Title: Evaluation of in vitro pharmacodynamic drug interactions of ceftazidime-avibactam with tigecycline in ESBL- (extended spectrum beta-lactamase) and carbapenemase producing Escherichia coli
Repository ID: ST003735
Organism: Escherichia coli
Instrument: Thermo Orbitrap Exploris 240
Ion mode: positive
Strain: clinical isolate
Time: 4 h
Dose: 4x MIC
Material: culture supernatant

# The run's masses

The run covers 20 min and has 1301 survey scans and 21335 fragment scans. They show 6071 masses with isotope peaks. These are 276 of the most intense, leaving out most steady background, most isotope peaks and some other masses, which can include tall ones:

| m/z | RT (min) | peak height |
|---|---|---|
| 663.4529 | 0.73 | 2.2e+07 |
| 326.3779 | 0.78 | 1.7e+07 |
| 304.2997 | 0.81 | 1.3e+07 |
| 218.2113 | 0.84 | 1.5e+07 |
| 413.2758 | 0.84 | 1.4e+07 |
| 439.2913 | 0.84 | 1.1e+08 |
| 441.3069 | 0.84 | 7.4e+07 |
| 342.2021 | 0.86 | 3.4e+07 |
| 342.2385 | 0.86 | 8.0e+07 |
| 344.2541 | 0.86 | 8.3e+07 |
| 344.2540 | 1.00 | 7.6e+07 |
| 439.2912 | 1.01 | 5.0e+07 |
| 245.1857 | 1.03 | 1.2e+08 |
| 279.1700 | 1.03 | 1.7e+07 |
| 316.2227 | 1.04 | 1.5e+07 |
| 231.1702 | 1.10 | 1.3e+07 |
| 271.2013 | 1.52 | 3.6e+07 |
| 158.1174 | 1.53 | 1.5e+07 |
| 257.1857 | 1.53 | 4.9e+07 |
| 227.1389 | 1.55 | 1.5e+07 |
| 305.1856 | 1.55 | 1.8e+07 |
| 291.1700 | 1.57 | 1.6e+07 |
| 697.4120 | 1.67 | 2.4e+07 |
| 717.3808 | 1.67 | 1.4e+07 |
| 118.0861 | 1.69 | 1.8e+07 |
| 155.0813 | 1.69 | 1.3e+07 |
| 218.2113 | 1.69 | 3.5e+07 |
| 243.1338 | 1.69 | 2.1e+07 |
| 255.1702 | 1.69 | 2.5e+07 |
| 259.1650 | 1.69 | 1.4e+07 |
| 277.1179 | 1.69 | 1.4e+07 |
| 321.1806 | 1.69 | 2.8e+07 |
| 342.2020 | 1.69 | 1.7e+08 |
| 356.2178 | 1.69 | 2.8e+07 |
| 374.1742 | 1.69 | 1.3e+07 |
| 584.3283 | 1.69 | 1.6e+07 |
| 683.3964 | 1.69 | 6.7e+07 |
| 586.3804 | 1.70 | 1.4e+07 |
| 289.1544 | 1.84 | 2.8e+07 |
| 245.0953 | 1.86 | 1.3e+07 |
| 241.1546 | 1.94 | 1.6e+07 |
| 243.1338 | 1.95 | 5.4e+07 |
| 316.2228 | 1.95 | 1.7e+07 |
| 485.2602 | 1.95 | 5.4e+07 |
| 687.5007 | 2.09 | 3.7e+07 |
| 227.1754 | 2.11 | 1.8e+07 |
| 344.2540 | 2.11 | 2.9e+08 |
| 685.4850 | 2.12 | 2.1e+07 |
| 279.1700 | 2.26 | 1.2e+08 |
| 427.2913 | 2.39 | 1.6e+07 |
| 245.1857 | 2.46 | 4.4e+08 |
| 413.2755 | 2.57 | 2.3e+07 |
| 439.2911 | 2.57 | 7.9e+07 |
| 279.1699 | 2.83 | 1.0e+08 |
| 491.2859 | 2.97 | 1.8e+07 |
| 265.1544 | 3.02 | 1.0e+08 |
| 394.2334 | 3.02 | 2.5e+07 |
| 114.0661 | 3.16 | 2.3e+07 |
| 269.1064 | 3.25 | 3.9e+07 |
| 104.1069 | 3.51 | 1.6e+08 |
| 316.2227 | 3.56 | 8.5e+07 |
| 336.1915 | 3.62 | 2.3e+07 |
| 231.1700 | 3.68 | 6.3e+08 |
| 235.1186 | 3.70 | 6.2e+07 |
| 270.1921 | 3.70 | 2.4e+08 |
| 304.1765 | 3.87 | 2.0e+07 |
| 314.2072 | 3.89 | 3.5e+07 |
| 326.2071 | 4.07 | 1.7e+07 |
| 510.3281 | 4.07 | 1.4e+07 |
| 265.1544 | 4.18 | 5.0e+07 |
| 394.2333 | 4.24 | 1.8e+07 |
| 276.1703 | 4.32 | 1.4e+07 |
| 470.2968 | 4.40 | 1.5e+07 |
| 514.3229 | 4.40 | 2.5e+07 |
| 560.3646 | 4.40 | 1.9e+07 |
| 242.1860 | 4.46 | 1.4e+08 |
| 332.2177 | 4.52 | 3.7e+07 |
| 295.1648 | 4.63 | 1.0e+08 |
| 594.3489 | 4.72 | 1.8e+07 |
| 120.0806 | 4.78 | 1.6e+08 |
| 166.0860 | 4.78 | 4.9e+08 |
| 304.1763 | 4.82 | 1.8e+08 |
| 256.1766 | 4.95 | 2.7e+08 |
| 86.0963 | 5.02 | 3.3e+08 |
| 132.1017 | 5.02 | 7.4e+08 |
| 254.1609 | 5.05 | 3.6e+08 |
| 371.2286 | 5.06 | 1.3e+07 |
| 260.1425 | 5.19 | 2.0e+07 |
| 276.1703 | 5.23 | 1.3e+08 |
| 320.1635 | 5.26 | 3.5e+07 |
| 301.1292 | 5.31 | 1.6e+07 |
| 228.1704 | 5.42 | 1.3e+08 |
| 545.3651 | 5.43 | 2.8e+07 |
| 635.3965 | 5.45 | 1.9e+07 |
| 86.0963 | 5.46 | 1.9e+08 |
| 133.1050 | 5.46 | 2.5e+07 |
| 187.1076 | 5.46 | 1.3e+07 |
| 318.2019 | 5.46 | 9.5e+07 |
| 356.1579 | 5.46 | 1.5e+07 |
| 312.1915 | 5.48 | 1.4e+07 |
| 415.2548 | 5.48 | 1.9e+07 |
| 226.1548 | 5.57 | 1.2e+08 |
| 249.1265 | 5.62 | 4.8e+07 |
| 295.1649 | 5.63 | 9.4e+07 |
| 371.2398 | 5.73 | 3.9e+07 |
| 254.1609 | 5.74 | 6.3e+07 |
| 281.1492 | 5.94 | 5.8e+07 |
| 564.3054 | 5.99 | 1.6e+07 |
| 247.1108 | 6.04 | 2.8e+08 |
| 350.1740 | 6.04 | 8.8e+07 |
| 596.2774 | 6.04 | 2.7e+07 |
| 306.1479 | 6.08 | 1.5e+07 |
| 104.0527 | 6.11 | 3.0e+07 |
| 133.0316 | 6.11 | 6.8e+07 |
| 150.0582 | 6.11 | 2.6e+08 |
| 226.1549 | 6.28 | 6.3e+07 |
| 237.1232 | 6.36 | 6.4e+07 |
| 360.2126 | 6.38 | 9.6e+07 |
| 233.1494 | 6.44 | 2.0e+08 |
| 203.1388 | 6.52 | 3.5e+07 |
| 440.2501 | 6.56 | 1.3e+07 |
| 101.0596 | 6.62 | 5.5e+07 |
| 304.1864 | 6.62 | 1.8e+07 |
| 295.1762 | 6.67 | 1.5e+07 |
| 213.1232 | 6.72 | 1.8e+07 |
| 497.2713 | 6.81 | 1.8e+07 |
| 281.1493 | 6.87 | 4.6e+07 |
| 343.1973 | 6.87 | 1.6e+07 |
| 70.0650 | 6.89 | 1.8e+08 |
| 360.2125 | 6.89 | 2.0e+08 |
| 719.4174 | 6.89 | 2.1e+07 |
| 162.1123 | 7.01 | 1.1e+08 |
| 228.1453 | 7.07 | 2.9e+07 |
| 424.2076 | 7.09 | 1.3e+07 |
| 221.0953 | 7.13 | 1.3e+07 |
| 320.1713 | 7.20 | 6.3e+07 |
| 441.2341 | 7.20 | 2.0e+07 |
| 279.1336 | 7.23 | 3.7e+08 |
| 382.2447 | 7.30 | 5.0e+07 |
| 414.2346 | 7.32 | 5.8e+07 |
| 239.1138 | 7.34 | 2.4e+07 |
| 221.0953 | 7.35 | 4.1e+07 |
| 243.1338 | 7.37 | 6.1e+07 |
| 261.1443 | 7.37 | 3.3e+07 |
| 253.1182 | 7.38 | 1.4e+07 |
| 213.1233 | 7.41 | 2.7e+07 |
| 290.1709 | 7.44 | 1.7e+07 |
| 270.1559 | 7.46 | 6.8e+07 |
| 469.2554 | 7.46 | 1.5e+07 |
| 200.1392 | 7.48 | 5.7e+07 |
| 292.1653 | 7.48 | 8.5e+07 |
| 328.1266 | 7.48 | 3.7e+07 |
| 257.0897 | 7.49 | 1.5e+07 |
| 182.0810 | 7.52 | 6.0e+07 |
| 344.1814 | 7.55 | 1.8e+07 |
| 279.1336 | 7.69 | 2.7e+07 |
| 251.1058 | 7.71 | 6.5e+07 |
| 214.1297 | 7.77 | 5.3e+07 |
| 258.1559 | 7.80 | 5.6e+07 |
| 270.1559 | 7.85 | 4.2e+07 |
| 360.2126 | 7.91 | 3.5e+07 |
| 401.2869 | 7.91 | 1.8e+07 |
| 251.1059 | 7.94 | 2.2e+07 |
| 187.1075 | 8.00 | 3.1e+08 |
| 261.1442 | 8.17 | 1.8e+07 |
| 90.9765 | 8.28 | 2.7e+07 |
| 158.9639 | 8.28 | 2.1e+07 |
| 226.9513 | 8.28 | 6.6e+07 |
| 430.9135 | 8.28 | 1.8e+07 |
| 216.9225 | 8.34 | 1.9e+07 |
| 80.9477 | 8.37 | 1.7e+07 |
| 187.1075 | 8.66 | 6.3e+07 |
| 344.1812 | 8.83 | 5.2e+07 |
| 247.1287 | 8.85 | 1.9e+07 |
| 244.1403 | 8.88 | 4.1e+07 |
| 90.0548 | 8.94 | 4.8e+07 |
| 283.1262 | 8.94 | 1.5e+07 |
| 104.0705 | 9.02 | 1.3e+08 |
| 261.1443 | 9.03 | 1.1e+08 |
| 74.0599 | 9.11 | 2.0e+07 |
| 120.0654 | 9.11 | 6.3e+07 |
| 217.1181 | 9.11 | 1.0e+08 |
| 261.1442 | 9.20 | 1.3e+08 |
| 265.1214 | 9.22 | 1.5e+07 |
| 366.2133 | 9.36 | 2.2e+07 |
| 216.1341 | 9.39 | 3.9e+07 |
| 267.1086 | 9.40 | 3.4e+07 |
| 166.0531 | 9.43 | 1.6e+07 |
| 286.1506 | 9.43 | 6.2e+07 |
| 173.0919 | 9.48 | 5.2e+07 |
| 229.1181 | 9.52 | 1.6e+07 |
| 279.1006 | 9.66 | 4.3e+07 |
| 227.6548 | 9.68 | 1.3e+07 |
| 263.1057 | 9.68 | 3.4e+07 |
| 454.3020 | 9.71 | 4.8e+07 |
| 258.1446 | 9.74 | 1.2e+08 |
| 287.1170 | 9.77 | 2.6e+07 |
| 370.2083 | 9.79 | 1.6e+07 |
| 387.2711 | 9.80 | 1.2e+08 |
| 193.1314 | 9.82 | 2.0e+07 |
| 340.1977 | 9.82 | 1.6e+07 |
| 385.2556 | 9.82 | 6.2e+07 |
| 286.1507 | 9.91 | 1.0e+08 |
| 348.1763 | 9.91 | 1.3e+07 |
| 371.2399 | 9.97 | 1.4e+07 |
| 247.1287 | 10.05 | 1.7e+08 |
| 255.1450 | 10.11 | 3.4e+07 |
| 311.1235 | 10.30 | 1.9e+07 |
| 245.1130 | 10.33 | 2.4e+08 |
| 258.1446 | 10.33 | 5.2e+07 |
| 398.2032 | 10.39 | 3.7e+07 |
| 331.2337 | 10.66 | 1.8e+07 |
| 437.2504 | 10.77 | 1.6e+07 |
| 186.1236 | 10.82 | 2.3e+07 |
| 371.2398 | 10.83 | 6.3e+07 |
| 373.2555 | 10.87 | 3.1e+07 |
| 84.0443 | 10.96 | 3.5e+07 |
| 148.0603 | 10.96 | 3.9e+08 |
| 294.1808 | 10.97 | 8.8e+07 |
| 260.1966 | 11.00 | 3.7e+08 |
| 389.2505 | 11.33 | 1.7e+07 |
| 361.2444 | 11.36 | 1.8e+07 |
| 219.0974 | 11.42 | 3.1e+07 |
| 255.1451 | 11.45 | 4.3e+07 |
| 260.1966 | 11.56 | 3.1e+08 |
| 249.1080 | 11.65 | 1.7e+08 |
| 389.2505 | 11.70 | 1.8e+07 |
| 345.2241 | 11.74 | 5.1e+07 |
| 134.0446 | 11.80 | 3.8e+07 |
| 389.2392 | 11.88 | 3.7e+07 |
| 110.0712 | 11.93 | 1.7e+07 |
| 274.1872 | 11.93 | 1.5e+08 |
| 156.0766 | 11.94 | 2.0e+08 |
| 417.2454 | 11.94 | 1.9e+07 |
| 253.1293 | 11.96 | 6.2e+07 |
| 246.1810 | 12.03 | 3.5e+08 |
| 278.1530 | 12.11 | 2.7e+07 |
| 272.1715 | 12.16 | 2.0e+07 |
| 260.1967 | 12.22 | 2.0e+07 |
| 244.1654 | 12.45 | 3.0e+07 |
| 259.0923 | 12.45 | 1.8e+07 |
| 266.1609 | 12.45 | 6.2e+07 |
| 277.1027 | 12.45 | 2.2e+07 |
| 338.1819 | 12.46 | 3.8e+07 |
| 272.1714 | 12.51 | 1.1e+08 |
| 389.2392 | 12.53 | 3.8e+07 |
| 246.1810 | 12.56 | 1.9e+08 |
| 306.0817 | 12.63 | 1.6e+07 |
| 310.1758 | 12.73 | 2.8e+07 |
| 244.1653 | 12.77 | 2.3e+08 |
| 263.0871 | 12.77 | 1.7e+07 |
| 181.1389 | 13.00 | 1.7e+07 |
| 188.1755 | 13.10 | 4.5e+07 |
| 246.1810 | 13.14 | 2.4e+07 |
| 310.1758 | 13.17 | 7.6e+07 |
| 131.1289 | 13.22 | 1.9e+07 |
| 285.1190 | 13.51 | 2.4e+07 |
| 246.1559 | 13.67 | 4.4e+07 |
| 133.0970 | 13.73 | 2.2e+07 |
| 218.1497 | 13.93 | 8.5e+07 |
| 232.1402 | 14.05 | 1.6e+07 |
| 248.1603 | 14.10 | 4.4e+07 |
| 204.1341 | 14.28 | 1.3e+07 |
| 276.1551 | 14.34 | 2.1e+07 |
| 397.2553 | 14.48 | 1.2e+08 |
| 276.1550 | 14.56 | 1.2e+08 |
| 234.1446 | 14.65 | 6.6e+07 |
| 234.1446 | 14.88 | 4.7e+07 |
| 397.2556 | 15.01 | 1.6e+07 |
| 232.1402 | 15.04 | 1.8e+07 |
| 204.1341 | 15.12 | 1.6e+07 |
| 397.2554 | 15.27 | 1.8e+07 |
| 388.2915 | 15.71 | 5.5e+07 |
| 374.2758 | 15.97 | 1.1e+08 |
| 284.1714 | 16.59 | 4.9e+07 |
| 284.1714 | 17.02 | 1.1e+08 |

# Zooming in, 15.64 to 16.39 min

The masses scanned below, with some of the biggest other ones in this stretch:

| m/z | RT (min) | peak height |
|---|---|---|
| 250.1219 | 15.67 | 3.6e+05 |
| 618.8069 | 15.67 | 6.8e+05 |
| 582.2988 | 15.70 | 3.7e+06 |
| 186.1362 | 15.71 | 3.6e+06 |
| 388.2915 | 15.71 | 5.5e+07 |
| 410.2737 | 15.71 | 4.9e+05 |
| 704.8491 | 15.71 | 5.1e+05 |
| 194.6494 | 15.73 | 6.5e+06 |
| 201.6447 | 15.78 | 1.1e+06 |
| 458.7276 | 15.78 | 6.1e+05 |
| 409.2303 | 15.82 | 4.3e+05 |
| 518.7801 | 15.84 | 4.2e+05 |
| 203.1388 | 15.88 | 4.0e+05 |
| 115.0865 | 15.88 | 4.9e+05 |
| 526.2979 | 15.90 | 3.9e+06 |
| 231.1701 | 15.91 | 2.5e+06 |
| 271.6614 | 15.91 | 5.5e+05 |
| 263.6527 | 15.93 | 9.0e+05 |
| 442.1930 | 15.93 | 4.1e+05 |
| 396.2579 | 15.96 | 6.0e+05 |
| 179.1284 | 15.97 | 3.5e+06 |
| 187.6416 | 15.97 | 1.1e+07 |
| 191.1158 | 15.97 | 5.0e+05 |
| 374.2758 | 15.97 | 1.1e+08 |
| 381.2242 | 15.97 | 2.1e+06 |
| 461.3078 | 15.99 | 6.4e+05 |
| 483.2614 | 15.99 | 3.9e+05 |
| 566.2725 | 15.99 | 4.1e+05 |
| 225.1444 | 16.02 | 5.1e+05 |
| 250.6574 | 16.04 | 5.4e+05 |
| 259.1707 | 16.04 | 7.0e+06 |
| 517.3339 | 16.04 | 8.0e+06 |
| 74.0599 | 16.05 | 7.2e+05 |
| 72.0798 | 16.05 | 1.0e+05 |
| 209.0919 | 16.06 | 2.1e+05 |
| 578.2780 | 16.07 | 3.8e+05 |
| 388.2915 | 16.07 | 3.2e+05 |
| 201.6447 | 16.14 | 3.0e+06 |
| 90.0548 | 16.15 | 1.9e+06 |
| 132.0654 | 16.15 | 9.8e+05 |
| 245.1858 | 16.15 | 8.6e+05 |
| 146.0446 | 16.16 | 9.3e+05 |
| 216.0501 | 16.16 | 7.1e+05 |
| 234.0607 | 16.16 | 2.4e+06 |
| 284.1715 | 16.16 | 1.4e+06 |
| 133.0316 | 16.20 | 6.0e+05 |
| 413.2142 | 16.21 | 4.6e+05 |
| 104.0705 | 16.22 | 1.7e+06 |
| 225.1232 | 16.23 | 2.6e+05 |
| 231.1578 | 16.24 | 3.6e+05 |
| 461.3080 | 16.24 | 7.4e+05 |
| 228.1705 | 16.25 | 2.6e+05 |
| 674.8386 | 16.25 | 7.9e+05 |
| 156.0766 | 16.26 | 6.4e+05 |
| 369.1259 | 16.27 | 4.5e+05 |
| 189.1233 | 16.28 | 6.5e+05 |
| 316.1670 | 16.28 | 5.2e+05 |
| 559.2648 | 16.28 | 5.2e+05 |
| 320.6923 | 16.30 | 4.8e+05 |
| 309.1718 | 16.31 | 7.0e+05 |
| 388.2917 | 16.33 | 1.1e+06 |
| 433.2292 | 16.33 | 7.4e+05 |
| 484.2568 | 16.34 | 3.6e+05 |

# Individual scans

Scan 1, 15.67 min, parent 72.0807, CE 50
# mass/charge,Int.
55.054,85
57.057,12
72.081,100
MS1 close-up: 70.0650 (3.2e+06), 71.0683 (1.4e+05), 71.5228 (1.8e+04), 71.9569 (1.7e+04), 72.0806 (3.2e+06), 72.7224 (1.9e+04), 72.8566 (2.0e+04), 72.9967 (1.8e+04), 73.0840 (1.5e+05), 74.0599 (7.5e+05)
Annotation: Ion formula C4H10N+; adduct and structure open. May be an in-source fragment. Estimated probability 1.00.
Annotated peaks: 72.081 = C4H10N+ (precursor); 55.054 = C4H7+

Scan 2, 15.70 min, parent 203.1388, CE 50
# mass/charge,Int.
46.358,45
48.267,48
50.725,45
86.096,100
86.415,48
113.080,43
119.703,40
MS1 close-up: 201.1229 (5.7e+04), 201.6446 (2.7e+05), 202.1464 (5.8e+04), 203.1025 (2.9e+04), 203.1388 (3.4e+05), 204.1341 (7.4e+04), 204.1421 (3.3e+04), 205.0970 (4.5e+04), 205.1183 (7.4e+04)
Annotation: Ion formula C9H19N2O3+; adduct and structure open. A better scan would help confirm this. Much of the strong signal is not assigned to this ion.

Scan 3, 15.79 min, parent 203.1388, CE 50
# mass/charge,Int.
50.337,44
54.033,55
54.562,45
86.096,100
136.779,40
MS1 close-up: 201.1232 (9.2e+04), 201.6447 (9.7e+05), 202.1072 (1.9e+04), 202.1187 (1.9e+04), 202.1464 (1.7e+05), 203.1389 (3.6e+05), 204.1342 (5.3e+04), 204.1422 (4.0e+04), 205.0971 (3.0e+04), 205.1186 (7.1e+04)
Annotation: C9H19N2O3+; most likely C9H18N2O3 as [M+H]+. No structure assigned. Estimated probability 0.93. Likely class: Carboxylic acids and derivatives. A better scan would help confirm this.
Candidates for C9H18N2O3 [M+H]+, with the chance of each: 0.22 Ala-Ile, CCC(C)C(NC(=O)C(C)N)C(=O)O; 0.04 Ala-Leu, CC(C)CC(NC(=O)C(C)N)C(=O)O; 0.74 none of these
Annotated peaks: 86.096 = C5H12N+; 54.033 = C3H4N+

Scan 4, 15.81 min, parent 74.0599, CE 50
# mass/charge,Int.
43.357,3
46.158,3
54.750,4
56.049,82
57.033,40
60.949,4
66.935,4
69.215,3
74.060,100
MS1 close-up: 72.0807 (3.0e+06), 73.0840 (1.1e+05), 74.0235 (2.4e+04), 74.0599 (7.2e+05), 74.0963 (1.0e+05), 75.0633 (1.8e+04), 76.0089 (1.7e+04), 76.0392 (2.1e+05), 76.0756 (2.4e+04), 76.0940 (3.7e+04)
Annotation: Ion formula C3H8NO+; adduct and structure open. Estimated probability 1.00.
Candidates for C3H7NO [M+H]+, with the chance of each: 0.28 2-aminoprop-2-en-1-ol, C=C(N)CO; 0.12 Propanamide, CCC(N)=O; 0.10 Aminoacetone, CC(=O)CN; 0.10 N-Methylacetamide, CNC(C)=O; 0.07 3-aminoprop-2-en-1-ol, NC=CCO; 0.33 none of these
Annotated peaks: 74.060 = C3H8NO+ (precursor); 57.033 = C3H5O+; 56.049 = C3H6N+

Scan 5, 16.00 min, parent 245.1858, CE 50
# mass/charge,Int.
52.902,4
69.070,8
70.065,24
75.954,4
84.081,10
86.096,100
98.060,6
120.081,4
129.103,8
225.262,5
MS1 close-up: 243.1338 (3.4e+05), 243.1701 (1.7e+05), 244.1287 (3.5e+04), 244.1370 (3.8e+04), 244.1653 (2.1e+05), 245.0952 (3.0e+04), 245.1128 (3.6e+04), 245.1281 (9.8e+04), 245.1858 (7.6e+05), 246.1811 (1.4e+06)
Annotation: Tentatively H-Leu-Ile-OH, CCC(C)C(NC(=O)C(N)CC(C)C)C(=O)O or a related isomer (C12H24N2O3, [M+H]+). Estimated probability 0.56.
Annotated peaks: 120.081 = C8H10N+; 98.060 = C5H8NO+; 86.096 = C5H12N+; 84.081 = C5H10N+; 70.065 = C4H8N+; 69.070 = C5H9+

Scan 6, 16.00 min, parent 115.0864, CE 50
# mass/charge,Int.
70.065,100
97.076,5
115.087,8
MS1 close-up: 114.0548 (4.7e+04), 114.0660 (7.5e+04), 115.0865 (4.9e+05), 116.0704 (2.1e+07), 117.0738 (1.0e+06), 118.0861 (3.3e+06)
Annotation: Ion formula C5H11N2O+; adduct and structure open. Estimated probability 1.00.
Annotated peaks: 115.087 = C5H11N2O+ (precursor); 97.076 = C5H9N2+; 70.065 = C4H8N+

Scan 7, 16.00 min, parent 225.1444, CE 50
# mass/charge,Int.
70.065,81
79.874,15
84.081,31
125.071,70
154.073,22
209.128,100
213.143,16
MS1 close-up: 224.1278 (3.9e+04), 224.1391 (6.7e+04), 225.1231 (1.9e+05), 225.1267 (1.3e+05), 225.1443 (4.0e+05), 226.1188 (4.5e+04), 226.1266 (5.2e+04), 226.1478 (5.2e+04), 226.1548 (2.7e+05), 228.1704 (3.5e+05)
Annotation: No confident formula. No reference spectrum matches.

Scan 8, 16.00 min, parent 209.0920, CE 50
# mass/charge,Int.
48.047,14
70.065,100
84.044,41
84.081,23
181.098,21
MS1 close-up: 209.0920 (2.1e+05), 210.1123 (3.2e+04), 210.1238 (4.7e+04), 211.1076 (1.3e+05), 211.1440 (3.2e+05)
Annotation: Ion formula C10H13N2O3+; adduct and structure open. Estimated probability 0.98.
Candidates for C10H14N2O4 [M+H-H2O]+, with the chance of each: 0.29 PyroGlu-Pro, O=C1CCC(C(=O)N2CCCC2C(=O)O)N1; 0.71 none of these
Annotated peaks: 181.098 = C9H13N2O2+; 84.081 = C5H10N+; 84.044 = C4H6NO+; 70.065 = C4H8N+

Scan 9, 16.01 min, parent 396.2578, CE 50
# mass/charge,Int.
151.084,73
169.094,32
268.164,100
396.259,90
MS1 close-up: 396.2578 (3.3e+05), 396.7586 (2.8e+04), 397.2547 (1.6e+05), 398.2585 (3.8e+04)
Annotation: C17H35N5NaO4+; most likely C17H35N5O4 as [M+Na]+. No structure assigned. A better scan would help confirm this. Estimated probability 0.92.
Candidates for C17H35N5O4 [M+Na]+, with the chance of each: 0.22 lysylvalyllysine, CC(C)C(NC(=O)C(N)CCCCN)C(=O)NC(CCCCN)C(=O)O; 0.78 none of these
Annotated peaks: 396.259 = C17H35N5NaO4+ (precursor); 169.094 = C6H14N2NaO2+; 151.084 = C6H12N2NaO+

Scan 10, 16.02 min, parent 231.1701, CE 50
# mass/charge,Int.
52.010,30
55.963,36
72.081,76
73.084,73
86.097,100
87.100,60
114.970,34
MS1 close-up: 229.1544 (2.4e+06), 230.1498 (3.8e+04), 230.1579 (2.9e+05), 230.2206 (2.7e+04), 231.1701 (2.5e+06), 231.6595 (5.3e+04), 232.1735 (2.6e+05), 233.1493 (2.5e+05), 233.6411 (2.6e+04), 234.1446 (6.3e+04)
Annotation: C11H23N2O3+; most likely C11H22N2O3 as [M+H]+. No structure assigned. Much of the strong signal is not assigned to this ion.

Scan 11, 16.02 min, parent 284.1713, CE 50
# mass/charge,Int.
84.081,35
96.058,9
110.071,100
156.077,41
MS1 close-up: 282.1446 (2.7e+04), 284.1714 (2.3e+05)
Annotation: [M+H]+ of C12H21N5O3; probably lysylhistidine, NCCCCC(N)C(=O)NC(Cc1cnc[nH]1)C(=O)O or a near isomer. Estimated probability 0.71. Likely class: Carboxylic acids and derivatives.
Annotated peaks: 156.077 = C6H10N3O2+; 110.071 = C5H8N3+; 84.081 = C5H10N+

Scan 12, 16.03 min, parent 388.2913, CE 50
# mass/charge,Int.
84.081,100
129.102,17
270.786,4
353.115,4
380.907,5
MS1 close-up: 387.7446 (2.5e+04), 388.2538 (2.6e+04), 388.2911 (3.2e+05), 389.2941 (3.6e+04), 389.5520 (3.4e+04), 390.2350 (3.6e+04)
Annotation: C18H38N5O4+; most likely C18H37N5O4 as [M+H]+. No structure assigned. A better scan would help confirm this. Estimated probability 0.92.
Annotated peaks: 129.102 = C6H13N2O+; 84.081 = C5H10N+

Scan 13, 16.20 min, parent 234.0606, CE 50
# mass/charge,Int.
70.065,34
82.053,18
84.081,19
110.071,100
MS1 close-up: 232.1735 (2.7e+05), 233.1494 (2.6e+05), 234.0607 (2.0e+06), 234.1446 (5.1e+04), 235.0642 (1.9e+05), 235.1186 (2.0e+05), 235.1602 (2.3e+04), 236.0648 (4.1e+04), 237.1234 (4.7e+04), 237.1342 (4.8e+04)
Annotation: Ion formula C8H12NO7+; adduct and structure open. A better scan would help confirm this. Much of the strong signal is not assigned to this ion.

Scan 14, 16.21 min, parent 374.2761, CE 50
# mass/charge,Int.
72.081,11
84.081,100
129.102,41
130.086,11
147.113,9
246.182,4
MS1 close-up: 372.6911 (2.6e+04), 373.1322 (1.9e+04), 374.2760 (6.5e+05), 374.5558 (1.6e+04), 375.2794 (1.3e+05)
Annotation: This mass peaks at the same time as that of scan 9, and the two masses fit one molecule, C17H35N5O4, as [M+Na]+ there and [M+H]+ here. Tentatively lysylvalyllysine, CC(C)C(NC(=O)C(N)CCCCN)C(=O)NC(CCCCN)C(=O)O or a related isomer (C17H35N5O4, [M+H]+). Estimated probability 0.52.
Annotated peaks: 147.113 = C6H15N2O2+; 130.086 = C6H12NO2+; 129.102 = C6H13N2O+; 84.081 = C5H10N+; 72.081 = C4H10N+

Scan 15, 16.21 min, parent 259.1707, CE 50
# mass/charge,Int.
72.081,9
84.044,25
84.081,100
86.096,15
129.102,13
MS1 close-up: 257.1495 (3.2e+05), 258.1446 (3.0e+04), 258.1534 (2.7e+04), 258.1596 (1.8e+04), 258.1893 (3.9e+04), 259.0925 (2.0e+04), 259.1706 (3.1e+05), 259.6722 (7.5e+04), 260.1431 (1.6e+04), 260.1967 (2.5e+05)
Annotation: Low-mass fragments fit 72.081 C4H10N+. No confident formula. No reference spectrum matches.

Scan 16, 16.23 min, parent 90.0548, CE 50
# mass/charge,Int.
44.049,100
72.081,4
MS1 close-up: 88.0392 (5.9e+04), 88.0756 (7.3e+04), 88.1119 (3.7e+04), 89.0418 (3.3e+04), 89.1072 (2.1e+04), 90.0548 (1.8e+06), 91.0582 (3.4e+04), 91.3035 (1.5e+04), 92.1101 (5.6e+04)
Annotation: C3H8NO2+; most likely C3H7NO2 as [M+H]+. No structure assigned. Estimated probability 0.76.
Annotated peaks: 44.049 = C2H6N+

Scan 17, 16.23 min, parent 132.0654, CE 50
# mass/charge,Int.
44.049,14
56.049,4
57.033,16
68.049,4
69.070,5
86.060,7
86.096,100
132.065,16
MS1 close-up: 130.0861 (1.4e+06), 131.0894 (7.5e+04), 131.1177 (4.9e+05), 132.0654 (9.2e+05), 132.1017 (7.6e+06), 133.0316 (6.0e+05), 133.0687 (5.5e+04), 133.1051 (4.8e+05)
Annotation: Ion formula C5H10NO3+; adduct and structure open. Much of the strong signal is not assigned to this ion. The spectrum may be mixed.

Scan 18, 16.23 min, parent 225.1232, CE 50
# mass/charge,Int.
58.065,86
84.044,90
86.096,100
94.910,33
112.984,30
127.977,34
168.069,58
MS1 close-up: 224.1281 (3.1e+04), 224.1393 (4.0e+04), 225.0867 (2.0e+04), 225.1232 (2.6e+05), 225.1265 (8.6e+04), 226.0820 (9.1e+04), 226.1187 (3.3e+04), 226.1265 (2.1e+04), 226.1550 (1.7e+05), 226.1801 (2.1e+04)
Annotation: Tentative composition C11H17N2O3+. Estimated probability 0.57.
Annotated peaks: 86.096 = C5H12N+; 84.044 = C4H6NO+; 58.065 = C3H8N+

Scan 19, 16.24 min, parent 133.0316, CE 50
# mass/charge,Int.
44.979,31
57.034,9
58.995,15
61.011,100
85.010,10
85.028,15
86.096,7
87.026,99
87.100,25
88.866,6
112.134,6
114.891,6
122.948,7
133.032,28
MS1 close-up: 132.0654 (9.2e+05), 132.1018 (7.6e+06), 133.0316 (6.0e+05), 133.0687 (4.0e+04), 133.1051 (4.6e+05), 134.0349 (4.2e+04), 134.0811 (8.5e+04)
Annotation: C5H9O2S+; most likely C5H8O2S as [M+H]+. No structure assigned. Estimated probability 0.72.
Candidates for C5H8O2S [M+H]+, with the chance of each: 0.19 3-methylsulfanyloxolan-2-one, CSC1CCOC1=O; 0.81 none of these
Annotated peaks: 133.032 = C5H9O2S+ (precursor); 87.026 = C4H7S+; 85.028 = C4H5O2+; 85.010 = C4H5S+; 61.011 = C2H5S+; 58.995 = C2H3S+; 57.034 = C3H5O+; 44.979 = CHS+

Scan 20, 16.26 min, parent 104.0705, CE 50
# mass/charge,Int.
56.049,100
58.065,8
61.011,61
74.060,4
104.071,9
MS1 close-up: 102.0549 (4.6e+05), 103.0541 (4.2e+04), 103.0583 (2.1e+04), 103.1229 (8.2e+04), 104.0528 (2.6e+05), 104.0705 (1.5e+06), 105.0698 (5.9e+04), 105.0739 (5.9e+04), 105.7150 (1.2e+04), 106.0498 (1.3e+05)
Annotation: C4H10NO2+; most likely C4H9NO2 as [M+H]+. No structure assigned. Estimated probability 0.86.
Candidates for C4H9NO2 [M+H]+, with the chance of each: 0.11 (3-aminooxetan-3-yl)methanol, NC1(CO)COC1; 0.89 none of these
Annotated peaks: 104.071 = C4H10NO2+ (precursor); 74.060 = C3H8NO+; 58.065 = C3H8N+; 56.049 = C3H6N+

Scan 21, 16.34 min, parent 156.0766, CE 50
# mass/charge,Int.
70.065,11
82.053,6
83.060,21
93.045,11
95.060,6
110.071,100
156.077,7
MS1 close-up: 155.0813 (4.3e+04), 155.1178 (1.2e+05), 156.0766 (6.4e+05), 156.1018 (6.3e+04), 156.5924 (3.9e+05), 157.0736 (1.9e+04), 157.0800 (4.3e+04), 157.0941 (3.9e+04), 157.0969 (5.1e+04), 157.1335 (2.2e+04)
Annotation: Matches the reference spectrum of histidine. Formula C6H9N3O2, ion [M+H]+, structure NC(Cc1cnc[nH]1)C(=O)O.
Annotated peaks: 156.077 = C6H10N3O2+ (precursor); 110.071 = C5H8N3+ histidine immonium; 95.060 = C5H7N2+; 93.045 = C5H5N2+; 83.060 = C4H7N2+ (piece *Cc1cnc[nH]1)

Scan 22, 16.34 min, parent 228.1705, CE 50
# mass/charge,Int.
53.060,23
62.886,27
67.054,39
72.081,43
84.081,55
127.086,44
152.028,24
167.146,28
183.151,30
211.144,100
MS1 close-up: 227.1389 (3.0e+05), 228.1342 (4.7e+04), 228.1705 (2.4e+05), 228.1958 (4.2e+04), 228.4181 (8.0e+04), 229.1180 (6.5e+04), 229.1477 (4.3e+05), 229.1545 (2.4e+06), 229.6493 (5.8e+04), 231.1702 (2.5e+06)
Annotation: Ion formula C11H22N3O2+; adduct and structure open. Estimated probability 0.96.
Annotated peaks: 211.144 = C11H19N2O2+; 127.086 = C6H11N2O+; 84.081 = C5H10N+; 72.081 = C4H10N+; 67.054 = C5H7+

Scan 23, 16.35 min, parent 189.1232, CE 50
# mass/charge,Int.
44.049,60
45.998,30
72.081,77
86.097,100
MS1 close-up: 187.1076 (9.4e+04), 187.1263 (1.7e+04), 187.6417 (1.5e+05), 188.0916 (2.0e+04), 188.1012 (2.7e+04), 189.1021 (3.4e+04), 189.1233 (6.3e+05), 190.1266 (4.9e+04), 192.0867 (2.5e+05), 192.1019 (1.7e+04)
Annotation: Ion formula C8H17N2O3+; adduct and structure open. May be an in-source fragment. Estimated probability 0.99.
Annotated peaks: 86.097 = C5H12N+; 72.081 = C4H10N+; 44.049 = C2H6N+

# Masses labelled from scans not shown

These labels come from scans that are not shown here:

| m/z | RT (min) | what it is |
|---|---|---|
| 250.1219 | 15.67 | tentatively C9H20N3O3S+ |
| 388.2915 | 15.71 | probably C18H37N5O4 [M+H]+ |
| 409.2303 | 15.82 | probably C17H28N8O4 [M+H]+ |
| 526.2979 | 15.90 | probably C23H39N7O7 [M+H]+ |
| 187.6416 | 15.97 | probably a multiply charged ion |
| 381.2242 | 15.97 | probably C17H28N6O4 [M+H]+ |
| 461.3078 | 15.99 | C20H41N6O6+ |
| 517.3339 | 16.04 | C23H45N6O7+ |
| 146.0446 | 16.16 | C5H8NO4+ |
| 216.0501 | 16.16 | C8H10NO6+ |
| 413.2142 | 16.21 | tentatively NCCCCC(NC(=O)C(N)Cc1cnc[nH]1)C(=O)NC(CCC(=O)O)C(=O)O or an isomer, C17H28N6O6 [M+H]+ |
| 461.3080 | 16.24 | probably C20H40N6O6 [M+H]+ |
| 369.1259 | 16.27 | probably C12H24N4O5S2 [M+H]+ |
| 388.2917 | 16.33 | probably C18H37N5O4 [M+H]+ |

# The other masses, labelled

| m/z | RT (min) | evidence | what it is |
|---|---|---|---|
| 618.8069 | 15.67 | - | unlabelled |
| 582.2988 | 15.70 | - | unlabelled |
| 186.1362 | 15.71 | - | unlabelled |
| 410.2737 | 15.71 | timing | probably [M+Na]+ of the molecule that gives 388.2915 (C18H37N5O4) |
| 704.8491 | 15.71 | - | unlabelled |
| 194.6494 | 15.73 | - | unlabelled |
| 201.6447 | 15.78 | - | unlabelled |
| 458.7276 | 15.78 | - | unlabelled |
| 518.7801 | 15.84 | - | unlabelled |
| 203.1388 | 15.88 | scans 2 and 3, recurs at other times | probably C9H18N2O3 [M+H]+ (perhaps background, or a peak's tail) |
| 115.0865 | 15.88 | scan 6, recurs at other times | C5H11N2O+ (perhaps background, or a peak's tail) |
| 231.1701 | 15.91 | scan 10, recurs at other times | probably C11H22N2O3 [M+H]+ (the spectrum may be mixed) (perhaps background, or a peak's tail) |
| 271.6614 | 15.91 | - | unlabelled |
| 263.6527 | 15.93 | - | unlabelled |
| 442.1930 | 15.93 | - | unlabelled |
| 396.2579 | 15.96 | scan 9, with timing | probably [M+Na]+ of the molecule that gives 374.2758 (tentatively lysylvalyllysine or an isomer) |
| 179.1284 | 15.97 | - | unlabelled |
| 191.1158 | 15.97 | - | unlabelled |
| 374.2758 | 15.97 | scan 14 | tentatively lysylvalyllysine or an isomer, C17H35N5O4 [M+H]+ |
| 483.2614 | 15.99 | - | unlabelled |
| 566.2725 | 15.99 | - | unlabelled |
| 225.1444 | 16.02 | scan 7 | unlabelled |
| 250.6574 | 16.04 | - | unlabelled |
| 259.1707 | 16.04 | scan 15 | unlabelled |
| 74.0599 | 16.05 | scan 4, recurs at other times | C3H8NO+ (perhaps background, or a peak's tail) |
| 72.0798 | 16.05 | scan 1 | C4H10N+ |
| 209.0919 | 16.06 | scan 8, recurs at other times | C10H13N2O3+ (perhaps background, or a peak's tail) |
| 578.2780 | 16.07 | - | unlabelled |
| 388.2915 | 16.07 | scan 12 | probably C18H37N5O4 [M+H]+ |
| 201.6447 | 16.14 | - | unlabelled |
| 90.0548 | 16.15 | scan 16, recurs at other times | probably C3H7NO2 [M+H]+ (perhaps background, or a peak's tail) |
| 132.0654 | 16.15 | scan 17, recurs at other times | probably C5H10NO3+ (the spectrum may be mixed) (perhaps background, or a peak's tail) |
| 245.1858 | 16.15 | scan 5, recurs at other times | tentatively H-Leu-Ile-OH or an isomer, C12H24N2O3 [M+H]+ (perhaps background, or a peak's tail) |
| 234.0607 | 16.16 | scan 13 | probably C8H12NO7+ (the spectrum may be mixed) |
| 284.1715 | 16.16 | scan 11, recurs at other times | likely lysylhistidine or an isomer, C12H21N5O3 [M+H]+ (perhaps background, or a peak's tail) |
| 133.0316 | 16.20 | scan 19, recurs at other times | probably C5H8O2S [M+H]+ (perhaps background, or a peak's tail) |
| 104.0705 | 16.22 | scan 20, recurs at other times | probably C4H9NO2 [M+H]+ (perhaps background, or a peak's tail) |
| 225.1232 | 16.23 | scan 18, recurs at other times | tentatively C11H17N2O3+ (perhaps background, or a peak's tail) |
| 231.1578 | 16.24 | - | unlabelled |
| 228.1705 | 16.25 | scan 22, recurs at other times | C11H22N3O2+ (perhaps background, or a peak's tail) |
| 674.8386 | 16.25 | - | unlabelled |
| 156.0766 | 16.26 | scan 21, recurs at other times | putatively histidine, C6H9N3O2 [M+H]+ (perhaps background, or a peak's tail) |
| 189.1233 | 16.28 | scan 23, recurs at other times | C8H17N2O3+ (perhaps background, or a peak's tail) |
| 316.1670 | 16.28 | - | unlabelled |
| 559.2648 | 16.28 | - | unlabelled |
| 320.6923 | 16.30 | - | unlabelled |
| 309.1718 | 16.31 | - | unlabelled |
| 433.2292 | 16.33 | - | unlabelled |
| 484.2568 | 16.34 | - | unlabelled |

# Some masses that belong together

- At 15.71 min, 2 masses probably come from one molecule, C18H37N5O4: 388.2915 [M+H]+ and 410.2737 [M+Na]+.
- At 15.97 min, 2 masses probably come from one molecule, tentatively lysylvalyllysine or an isomer (C17H35N5O4): 374.2758 [M+H]+ and 396.2579 [M+Na]+.